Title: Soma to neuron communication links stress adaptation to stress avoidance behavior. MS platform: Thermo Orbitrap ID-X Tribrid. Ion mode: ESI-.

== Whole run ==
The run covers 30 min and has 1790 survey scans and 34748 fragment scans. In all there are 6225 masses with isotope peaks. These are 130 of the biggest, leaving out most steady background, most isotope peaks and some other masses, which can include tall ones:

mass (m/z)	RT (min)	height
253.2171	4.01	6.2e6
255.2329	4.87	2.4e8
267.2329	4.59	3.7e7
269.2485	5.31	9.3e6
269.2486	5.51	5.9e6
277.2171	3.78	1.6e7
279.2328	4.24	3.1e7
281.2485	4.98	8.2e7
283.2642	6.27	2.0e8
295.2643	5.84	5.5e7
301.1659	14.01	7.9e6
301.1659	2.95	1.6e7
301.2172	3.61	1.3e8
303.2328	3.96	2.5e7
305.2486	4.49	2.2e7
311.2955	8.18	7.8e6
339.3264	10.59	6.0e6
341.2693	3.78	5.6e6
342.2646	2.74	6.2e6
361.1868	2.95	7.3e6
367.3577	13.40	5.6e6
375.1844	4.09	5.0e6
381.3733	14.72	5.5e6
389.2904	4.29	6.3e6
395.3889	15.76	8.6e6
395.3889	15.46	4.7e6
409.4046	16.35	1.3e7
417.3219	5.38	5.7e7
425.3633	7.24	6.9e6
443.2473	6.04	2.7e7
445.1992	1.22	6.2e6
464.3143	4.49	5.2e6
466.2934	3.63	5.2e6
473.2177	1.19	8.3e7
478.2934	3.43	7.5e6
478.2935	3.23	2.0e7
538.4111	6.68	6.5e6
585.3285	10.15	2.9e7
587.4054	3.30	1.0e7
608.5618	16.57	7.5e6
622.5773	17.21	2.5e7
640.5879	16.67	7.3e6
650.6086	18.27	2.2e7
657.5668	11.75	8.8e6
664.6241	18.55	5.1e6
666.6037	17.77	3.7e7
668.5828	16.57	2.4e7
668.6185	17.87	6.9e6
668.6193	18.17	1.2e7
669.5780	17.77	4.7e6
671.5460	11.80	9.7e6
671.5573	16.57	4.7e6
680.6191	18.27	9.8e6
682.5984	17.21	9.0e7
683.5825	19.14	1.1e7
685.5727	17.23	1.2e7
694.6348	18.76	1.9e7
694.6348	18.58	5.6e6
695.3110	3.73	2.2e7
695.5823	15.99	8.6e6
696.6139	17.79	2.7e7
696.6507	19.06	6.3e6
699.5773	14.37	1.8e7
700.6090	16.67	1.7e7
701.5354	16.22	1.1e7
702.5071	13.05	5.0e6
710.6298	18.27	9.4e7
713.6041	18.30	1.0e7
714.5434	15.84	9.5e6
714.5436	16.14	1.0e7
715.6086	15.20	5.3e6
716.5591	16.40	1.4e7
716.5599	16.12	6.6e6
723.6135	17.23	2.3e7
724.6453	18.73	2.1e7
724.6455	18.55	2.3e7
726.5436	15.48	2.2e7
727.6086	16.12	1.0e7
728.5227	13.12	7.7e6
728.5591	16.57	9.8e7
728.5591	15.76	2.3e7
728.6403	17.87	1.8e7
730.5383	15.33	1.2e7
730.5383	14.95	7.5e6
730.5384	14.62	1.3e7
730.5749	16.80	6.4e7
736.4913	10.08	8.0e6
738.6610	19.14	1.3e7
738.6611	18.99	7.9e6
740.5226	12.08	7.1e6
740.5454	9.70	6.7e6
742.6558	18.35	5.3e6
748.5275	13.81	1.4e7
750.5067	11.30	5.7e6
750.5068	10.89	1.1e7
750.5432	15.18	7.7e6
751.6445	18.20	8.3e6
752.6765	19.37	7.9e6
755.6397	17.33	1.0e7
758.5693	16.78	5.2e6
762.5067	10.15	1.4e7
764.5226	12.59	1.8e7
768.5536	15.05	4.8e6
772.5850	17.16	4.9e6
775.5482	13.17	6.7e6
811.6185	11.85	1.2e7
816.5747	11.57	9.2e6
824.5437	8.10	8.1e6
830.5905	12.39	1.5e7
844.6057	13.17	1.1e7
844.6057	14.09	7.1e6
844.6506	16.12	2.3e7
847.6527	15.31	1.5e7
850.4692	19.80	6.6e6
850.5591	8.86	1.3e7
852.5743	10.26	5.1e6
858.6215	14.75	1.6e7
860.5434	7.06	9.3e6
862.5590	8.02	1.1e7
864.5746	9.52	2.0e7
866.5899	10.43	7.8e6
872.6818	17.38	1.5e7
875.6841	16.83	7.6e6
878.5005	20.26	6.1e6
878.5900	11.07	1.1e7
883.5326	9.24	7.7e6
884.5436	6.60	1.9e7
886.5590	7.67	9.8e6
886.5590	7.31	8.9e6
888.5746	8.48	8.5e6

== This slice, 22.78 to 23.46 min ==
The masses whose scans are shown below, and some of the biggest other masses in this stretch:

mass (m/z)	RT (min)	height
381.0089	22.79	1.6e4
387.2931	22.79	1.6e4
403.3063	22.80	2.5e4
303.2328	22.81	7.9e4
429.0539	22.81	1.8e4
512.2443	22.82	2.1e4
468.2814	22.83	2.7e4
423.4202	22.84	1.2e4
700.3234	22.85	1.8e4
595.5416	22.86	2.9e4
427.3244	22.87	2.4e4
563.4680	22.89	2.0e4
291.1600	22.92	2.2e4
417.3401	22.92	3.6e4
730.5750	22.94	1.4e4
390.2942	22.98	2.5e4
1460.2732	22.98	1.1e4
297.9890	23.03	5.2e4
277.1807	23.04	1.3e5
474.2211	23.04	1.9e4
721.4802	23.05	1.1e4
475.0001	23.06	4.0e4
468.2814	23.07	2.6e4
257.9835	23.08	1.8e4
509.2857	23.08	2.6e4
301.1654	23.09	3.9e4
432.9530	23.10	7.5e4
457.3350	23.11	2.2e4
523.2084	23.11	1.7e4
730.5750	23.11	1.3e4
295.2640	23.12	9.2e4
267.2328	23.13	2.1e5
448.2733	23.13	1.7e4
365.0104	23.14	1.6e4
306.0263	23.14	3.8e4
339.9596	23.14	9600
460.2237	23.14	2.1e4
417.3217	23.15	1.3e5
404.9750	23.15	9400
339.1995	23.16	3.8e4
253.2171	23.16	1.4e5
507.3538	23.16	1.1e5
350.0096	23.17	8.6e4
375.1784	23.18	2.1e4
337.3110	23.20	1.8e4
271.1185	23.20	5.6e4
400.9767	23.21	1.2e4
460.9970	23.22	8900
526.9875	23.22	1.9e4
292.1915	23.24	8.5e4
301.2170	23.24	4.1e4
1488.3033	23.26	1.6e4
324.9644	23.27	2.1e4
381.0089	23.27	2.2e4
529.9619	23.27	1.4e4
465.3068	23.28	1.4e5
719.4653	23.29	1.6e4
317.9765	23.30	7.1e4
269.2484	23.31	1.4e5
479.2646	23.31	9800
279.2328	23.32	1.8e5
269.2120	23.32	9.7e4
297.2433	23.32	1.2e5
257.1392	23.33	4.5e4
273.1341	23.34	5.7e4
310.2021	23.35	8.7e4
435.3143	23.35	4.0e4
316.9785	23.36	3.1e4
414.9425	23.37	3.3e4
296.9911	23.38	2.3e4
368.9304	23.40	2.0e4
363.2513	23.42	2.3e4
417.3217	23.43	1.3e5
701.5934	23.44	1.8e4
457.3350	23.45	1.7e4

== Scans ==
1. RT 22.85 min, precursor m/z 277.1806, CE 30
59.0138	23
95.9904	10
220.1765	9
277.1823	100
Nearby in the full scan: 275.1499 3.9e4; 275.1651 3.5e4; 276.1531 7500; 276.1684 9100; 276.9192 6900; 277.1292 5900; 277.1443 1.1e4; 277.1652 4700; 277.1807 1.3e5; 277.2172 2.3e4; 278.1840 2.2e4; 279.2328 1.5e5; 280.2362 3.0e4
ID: Composition C17H25O3-; not identified further. Estimated probability 0.92.
Peaks:
- m/z 59.0138 C2H3O2-
- m/z 277.1823 C17H25O3- precursor

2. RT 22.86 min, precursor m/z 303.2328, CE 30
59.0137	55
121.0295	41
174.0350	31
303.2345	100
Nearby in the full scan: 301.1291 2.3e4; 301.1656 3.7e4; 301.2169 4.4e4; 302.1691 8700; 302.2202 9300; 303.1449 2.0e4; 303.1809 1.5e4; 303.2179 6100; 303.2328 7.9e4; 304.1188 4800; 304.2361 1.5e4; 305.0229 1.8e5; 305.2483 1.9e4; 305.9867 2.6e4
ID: Composition C20H31O2-; not identified further. Estimated probability 0.93.
Peaks:
- m/z 59.0137 C2H3O2-
- m/z 121.0295 C7H5O2-
- m/z 303.2345 C20H31O2- precursor

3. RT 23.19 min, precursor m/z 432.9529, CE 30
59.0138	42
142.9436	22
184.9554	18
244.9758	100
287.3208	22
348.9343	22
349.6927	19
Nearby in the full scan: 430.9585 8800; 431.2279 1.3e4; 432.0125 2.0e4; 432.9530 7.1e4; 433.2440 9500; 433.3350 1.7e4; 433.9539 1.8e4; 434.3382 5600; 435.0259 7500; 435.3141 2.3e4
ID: Reads as inorganic or metal-containing ion. Estimated probability 0.80.

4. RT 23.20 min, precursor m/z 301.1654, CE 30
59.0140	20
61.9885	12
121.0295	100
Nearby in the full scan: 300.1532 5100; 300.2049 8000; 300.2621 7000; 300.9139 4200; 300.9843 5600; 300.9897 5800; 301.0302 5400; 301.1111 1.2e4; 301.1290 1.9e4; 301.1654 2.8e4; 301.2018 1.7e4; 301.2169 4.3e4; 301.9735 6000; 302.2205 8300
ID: Tentative composition C15H25O6-. A better scan would help confirm this. Estimated probability 0.88. The spectrum may be mixed.
Peaks:
- m/z 59.0140 C2H3O2-
- m/z 121.0295 C7H5O2-

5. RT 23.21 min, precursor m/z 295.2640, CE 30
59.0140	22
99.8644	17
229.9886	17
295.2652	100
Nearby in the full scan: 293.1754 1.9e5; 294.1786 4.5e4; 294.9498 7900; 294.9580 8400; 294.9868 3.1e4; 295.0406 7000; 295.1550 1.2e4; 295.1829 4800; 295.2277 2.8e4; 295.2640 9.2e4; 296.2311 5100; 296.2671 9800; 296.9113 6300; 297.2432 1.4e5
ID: Tentative composition C19H35O2-. A better scan would help confirm this. The spectrum may be mixed.

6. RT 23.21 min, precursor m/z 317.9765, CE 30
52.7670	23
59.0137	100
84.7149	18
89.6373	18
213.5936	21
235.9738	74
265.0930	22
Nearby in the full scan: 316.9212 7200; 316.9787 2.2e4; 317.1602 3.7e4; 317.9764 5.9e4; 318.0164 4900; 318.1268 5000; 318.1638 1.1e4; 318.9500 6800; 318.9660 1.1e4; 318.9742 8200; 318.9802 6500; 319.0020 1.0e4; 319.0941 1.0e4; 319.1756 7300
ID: Probably not a sample metabolite as such: salt cluster ion, C6H11NO8PNaK-. A better scan would help confirm this. Estimated probability 0.93.

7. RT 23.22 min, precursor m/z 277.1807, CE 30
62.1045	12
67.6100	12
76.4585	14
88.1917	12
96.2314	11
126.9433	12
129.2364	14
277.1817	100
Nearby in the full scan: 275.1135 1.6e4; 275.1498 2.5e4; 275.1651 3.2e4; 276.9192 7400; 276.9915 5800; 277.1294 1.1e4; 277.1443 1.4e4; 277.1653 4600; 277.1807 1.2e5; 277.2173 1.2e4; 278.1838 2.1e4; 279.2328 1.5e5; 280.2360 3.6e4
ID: Tentative composition C17H25O3-. A better scan would help confirm this.

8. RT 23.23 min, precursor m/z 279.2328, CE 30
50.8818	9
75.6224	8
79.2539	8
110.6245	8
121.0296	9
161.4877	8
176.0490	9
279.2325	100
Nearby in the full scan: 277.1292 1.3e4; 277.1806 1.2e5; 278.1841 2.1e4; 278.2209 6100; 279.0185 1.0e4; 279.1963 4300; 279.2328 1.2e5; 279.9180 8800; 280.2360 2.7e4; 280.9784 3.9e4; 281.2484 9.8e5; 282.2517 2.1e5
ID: Composition C18H31O2-; not identified further. A better scan would help confirm this.

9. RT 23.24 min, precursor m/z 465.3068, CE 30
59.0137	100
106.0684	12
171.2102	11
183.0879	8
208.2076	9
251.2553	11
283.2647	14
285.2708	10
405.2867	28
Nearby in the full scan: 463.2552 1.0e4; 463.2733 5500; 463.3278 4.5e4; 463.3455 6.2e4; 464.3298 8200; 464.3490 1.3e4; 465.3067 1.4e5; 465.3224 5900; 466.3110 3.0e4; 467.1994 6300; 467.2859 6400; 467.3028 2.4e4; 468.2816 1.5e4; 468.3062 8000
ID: Precursor loses C2H4O2 to 405.2867. Tentative formulas, best first: C23H45O9-, score 0.72. Under C23H45O9-: peaks explained: 405.2867 C21H41O7-, 283.2647 C18H35O2-, 183.0879 C6H15O6-, 59.0137 C2H3O2-.

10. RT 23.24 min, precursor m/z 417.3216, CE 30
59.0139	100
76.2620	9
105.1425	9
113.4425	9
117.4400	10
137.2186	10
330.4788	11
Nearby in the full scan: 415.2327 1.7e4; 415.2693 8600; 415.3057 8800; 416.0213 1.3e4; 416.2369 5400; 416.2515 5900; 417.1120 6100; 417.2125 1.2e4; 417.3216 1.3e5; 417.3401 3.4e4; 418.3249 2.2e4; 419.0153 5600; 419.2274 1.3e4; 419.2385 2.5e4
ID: Composition C23H45O6-; not identified further. A better scan would help confirm this. Estimated probability 0.96.
Peaks:
- m/z 59.0139 C2H3O2-

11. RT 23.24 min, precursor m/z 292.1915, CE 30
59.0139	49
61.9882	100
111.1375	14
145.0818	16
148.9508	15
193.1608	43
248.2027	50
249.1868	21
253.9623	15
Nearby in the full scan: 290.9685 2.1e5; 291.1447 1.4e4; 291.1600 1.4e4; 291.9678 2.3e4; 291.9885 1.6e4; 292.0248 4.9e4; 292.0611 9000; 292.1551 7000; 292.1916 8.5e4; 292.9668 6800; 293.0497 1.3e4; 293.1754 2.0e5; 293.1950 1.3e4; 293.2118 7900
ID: Tentative composition C17H26NO3-. Another ion of the same compound would help confirm this. Estimated probability 0.73. The spectrum may be mixed.
Peaks:
- m/z 59.0139 C2H3O2-
- m/z 248.2027 C16H26NO- loss of CO2
- m/z 249.1868 C16H25O2- loss of HNCO

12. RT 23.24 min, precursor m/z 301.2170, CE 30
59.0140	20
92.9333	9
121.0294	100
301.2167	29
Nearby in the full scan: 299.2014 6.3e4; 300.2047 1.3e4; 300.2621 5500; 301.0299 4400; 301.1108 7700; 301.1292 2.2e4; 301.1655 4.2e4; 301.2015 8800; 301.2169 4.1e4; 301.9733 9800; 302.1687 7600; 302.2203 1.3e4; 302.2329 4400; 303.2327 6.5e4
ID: C20H29O2-; most likely C20H30O2 as [M-H]-. No structure assigned. Estimated probability 0.74. The spectrum may be mixed.
Peaks:
- m/z 59.0140 C2H3O2-
- m/z 121.0294 C7H5O2-
- m/z 301.2167 C20H29O2- precursor

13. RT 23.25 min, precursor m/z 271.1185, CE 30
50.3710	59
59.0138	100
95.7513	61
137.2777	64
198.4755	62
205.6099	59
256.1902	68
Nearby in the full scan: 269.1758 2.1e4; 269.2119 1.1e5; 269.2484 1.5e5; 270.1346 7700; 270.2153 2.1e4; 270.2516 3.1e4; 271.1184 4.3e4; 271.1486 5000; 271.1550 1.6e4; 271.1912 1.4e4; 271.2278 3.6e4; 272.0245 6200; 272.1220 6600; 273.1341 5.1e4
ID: Tentative composition C13H19O6-. A better scan would help confirm this. Some main peaks are unassigned, so the spectrum may be mixed. The spectrum may be mixed.

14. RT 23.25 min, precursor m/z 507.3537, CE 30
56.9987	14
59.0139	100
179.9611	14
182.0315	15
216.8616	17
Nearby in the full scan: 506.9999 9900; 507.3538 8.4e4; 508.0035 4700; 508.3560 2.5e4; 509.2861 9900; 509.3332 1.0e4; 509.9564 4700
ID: Unassigned.

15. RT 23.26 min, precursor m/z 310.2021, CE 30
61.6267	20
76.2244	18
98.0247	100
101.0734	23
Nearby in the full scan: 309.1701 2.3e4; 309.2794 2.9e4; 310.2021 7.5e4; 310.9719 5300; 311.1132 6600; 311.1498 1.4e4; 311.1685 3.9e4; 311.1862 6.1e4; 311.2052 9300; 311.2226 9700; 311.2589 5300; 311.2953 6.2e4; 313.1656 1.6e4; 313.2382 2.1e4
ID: Tentative composition C17H28NO4-. A better scan would help confirm this. Estimated probability 0.90.
Peaks:
- m/z 98.0247 C4H4NO2-

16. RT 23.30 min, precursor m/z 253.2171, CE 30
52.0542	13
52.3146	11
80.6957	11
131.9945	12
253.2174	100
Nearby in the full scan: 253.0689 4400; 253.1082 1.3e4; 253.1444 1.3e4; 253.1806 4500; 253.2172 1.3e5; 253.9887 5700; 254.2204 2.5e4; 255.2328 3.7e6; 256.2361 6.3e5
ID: Composition C16H29O2-; not identified further. A better scan would help confirm this.

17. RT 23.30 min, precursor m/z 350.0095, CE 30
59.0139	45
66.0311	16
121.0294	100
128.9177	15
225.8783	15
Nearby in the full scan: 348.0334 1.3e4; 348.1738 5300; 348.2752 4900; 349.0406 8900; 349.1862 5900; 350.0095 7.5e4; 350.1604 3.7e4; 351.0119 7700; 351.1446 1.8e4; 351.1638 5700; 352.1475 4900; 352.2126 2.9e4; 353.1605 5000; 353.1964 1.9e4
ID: Tentative formulas, best first: C15H10Cl2N3O3-, score 0.19.

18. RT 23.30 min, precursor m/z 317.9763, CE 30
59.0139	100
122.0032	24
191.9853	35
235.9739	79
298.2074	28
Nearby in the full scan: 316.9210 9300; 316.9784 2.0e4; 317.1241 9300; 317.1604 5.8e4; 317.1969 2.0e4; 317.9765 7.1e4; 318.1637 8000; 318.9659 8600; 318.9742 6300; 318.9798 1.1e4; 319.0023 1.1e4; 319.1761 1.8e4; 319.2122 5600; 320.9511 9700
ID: Probably not a sample metabolite as such: salt cluster ion, C6H11NO8PNaK-. A better scan would help confirm this. Estimated probability 0.93.

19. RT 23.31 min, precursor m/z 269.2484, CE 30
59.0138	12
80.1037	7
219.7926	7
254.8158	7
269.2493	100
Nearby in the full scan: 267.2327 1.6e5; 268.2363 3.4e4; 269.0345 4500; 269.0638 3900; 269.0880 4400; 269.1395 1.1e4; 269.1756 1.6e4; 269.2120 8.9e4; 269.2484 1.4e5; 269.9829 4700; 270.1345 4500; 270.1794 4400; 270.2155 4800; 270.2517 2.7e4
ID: Composition C17H33O2-; not identified further. A better scan would help confirm this.

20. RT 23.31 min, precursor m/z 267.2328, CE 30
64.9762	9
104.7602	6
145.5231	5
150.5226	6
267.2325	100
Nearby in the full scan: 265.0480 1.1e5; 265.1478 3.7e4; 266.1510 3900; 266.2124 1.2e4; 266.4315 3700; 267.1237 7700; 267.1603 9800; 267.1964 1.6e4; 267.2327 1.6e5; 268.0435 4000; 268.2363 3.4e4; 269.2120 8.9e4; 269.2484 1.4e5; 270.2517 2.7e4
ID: Tentative composition C17H31O2-. A better scan would help confirm this.

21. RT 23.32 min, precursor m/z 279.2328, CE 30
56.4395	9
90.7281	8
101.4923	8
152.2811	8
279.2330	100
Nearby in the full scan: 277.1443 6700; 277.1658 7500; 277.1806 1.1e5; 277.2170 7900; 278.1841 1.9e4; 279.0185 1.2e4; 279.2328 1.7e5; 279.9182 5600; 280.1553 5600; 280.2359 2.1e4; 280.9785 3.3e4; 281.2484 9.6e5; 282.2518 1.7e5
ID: Composition C18H31O2-; not identified further. A better scan would help confirm this.

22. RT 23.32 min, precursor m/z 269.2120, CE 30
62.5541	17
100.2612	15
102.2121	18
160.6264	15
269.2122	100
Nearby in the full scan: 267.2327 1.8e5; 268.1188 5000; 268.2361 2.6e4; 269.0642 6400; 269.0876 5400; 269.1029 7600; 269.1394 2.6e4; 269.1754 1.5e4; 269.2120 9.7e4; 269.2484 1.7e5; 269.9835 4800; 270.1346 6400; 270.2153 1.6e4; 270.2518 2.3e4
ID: Tentative composition C16H29O3-. A better scan would help confirm this. The spectrum may be mixed.

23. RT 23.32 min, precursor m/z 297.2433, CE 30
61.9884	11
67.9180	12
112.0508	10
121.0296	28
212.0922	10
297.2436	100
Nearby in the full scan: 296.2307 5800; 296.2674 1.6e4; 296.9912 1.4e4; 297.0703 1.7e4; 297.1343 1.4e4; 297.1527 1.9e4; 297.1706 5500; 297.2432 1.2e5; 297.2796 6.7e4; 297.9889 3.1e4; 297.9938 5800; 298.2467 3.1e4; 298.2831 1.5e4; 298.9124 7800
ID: Tentative composition C18H33O3-. A better scan would help confirm this. The spectrum may be mixed.

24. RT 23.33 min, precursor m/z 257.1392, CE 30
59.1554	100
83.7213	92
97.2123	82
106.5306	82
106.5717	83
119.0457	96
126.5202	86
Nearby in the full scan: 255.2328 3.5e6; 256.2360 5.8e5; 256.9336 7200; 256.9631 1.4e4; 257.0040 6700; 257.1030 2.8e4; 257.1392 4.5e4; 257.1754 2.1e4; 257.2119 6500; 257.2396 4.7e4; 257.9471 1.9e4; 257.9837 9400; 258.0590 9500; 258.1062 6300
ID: Tentative composition C13H21O5-. A better scan would help confirm this. The spectrum may be mixed.

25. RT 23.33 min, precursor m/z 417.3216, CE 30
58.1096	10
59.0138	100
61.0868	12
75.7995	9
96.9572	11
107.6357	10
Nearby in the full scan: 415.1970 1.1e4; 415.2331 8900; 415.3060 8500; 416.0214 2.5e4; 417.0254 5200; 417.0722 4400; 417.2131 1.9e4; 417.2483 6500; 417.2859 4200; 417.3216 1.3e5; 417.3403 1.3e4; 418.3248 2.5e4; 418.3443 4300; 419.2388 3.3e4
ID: Composition C23H45O6-; not identified further. Estimated probability 0.94.
Peaks:
- m/z 59.0138 C2H3O2-

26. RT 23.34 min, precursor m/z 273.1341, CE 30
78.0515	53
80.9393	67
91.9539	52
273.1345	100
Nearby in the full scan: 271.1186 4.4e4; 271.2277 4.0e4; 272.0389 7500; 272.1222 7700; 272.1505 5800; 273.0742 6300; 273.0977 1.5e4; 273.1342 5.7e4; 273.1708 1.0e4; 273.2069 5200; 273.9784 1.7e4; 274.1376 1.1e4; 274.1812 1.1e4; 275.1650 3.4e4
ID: Tentative composition C13H21O6-. A better scan would help confirm this. Some main peaks are unassigned, so the spectrum may be mixed.

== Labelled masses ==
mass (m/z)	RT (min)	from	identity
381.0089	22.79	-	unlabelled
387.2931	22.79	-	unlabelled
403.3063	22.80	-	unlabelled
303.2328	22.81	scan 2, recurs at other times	C20H31O2- (perhaps background, or a peak's tail)
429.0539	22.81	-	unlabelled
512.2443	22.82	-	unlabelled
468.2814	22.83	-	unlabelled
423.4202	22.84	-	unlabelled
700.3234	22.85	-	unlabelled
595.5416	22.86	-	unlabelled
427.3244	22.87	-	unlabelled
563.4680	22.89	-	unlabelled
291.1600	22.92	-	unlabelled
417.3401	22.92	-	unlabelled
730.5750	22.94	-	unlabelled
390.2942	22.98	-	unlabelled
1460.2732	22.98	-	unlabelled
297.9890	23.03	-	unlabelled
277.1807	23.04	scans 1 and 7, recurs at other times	C17H25O3- (perhaps background, or a peak's tail)
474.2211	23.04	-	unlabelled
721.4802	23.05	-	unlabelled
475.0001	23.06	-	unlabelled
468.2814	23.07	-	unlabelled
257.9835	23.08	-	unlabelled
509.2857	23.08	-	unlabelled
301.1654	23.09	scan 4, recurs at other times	tentatively C15H25O6- (the spectrum may be mixed) (perhaps background, or a peak's tail)
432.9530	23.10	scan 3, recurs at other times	probably an inorganic or metal-containing ion (perhaps background, or a peak's tail)
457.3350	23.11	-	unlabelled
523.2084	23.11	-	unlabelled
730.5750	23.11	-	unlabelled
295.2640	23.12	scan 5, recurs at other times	tentatively C19H35O2- (the spectrum may be mixed) (perhaps background, or a peak's tail)
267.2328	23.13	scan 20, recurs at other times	tentatively C17H31O2- (perhaps background, or a peak's tail)
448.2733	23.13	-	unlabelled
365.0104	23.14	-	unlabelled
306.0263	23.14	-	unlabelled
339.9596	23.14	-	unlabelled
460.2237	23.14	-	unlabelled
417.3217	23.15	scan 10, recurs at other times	probably C23H45O6- (perhaps background, or a peak's tail)
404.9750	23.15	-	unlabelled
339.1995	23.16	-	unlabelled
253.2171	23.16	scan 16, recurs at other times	probably C16H29O2- (perhaps background, or a peak's tail)
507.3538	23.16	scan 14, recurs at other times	unlabelled (perhaps background, or a peak's tail)
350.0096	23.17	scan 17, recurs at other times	unlabelled (perhaps background, or a peak's tail)
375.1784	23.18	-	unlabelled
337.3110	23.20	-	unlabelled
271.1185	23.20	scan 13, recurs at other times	tentatively C13H19O6- (the spectrum may be mixed) (perhaps background, or a peak's tail)
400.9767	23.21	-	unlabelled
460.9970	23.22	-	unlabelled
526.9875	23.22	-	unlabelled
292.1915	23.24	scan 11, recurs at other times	tentatively C17H26NO3- (the spectrum may be mixed) (perhaps background, or a peak's tail)
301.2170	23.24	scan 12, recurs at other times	probably C20H30O2 [M-H]- (the spectrum may be mixed) (perhaps background, or a peak's tail)
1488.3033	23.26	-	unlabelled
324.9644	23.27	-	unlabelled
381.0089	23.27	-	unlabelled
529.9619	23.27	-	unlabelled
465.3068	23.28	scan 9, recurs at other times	unlabelled (perhaps background, or a peak's tail)
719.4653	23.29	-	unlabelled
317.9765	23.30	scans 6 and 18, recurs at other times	probably a salt cluster ion (perhaps background, or a peak's tail)
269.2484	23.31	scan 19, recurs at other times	probably C17H33O2- (perhaps background, or a peak's tail)
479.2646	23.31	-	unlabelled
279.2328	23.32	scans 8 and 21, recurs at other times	probably C18H31O2- (perhaps background, or a peak's tail)
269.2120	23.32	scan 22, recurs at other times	tentatively C16H29O3- (the spectrum may be mixed) (perhaps background, or a peak's tail)
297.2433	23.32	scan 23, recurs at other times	tentatively C18H33O3- (the spectrum may be mixed) (perhaps background, or a peak's tail)
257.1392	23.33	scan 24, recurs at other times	tentatively C13H21O5- (the spectrum may be mixed) (perhaps background, or a peak's tail)
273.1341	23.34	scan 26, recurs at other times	tentatively C13H21O6- (the spectrum may be mixed) (perhaps background, or a peak's tail)
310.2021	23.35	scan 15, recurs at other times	tentatively C17H28NO4- (perhaps background, or a peak's tail)
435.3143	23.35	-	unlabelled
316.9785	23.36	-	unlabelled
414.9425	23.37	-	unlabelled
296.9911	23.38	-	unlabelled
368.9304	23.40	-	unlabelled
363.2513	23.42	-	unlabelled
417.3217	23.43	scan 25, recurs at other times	C23H45O6- (perhaps background, or a peak's tail)
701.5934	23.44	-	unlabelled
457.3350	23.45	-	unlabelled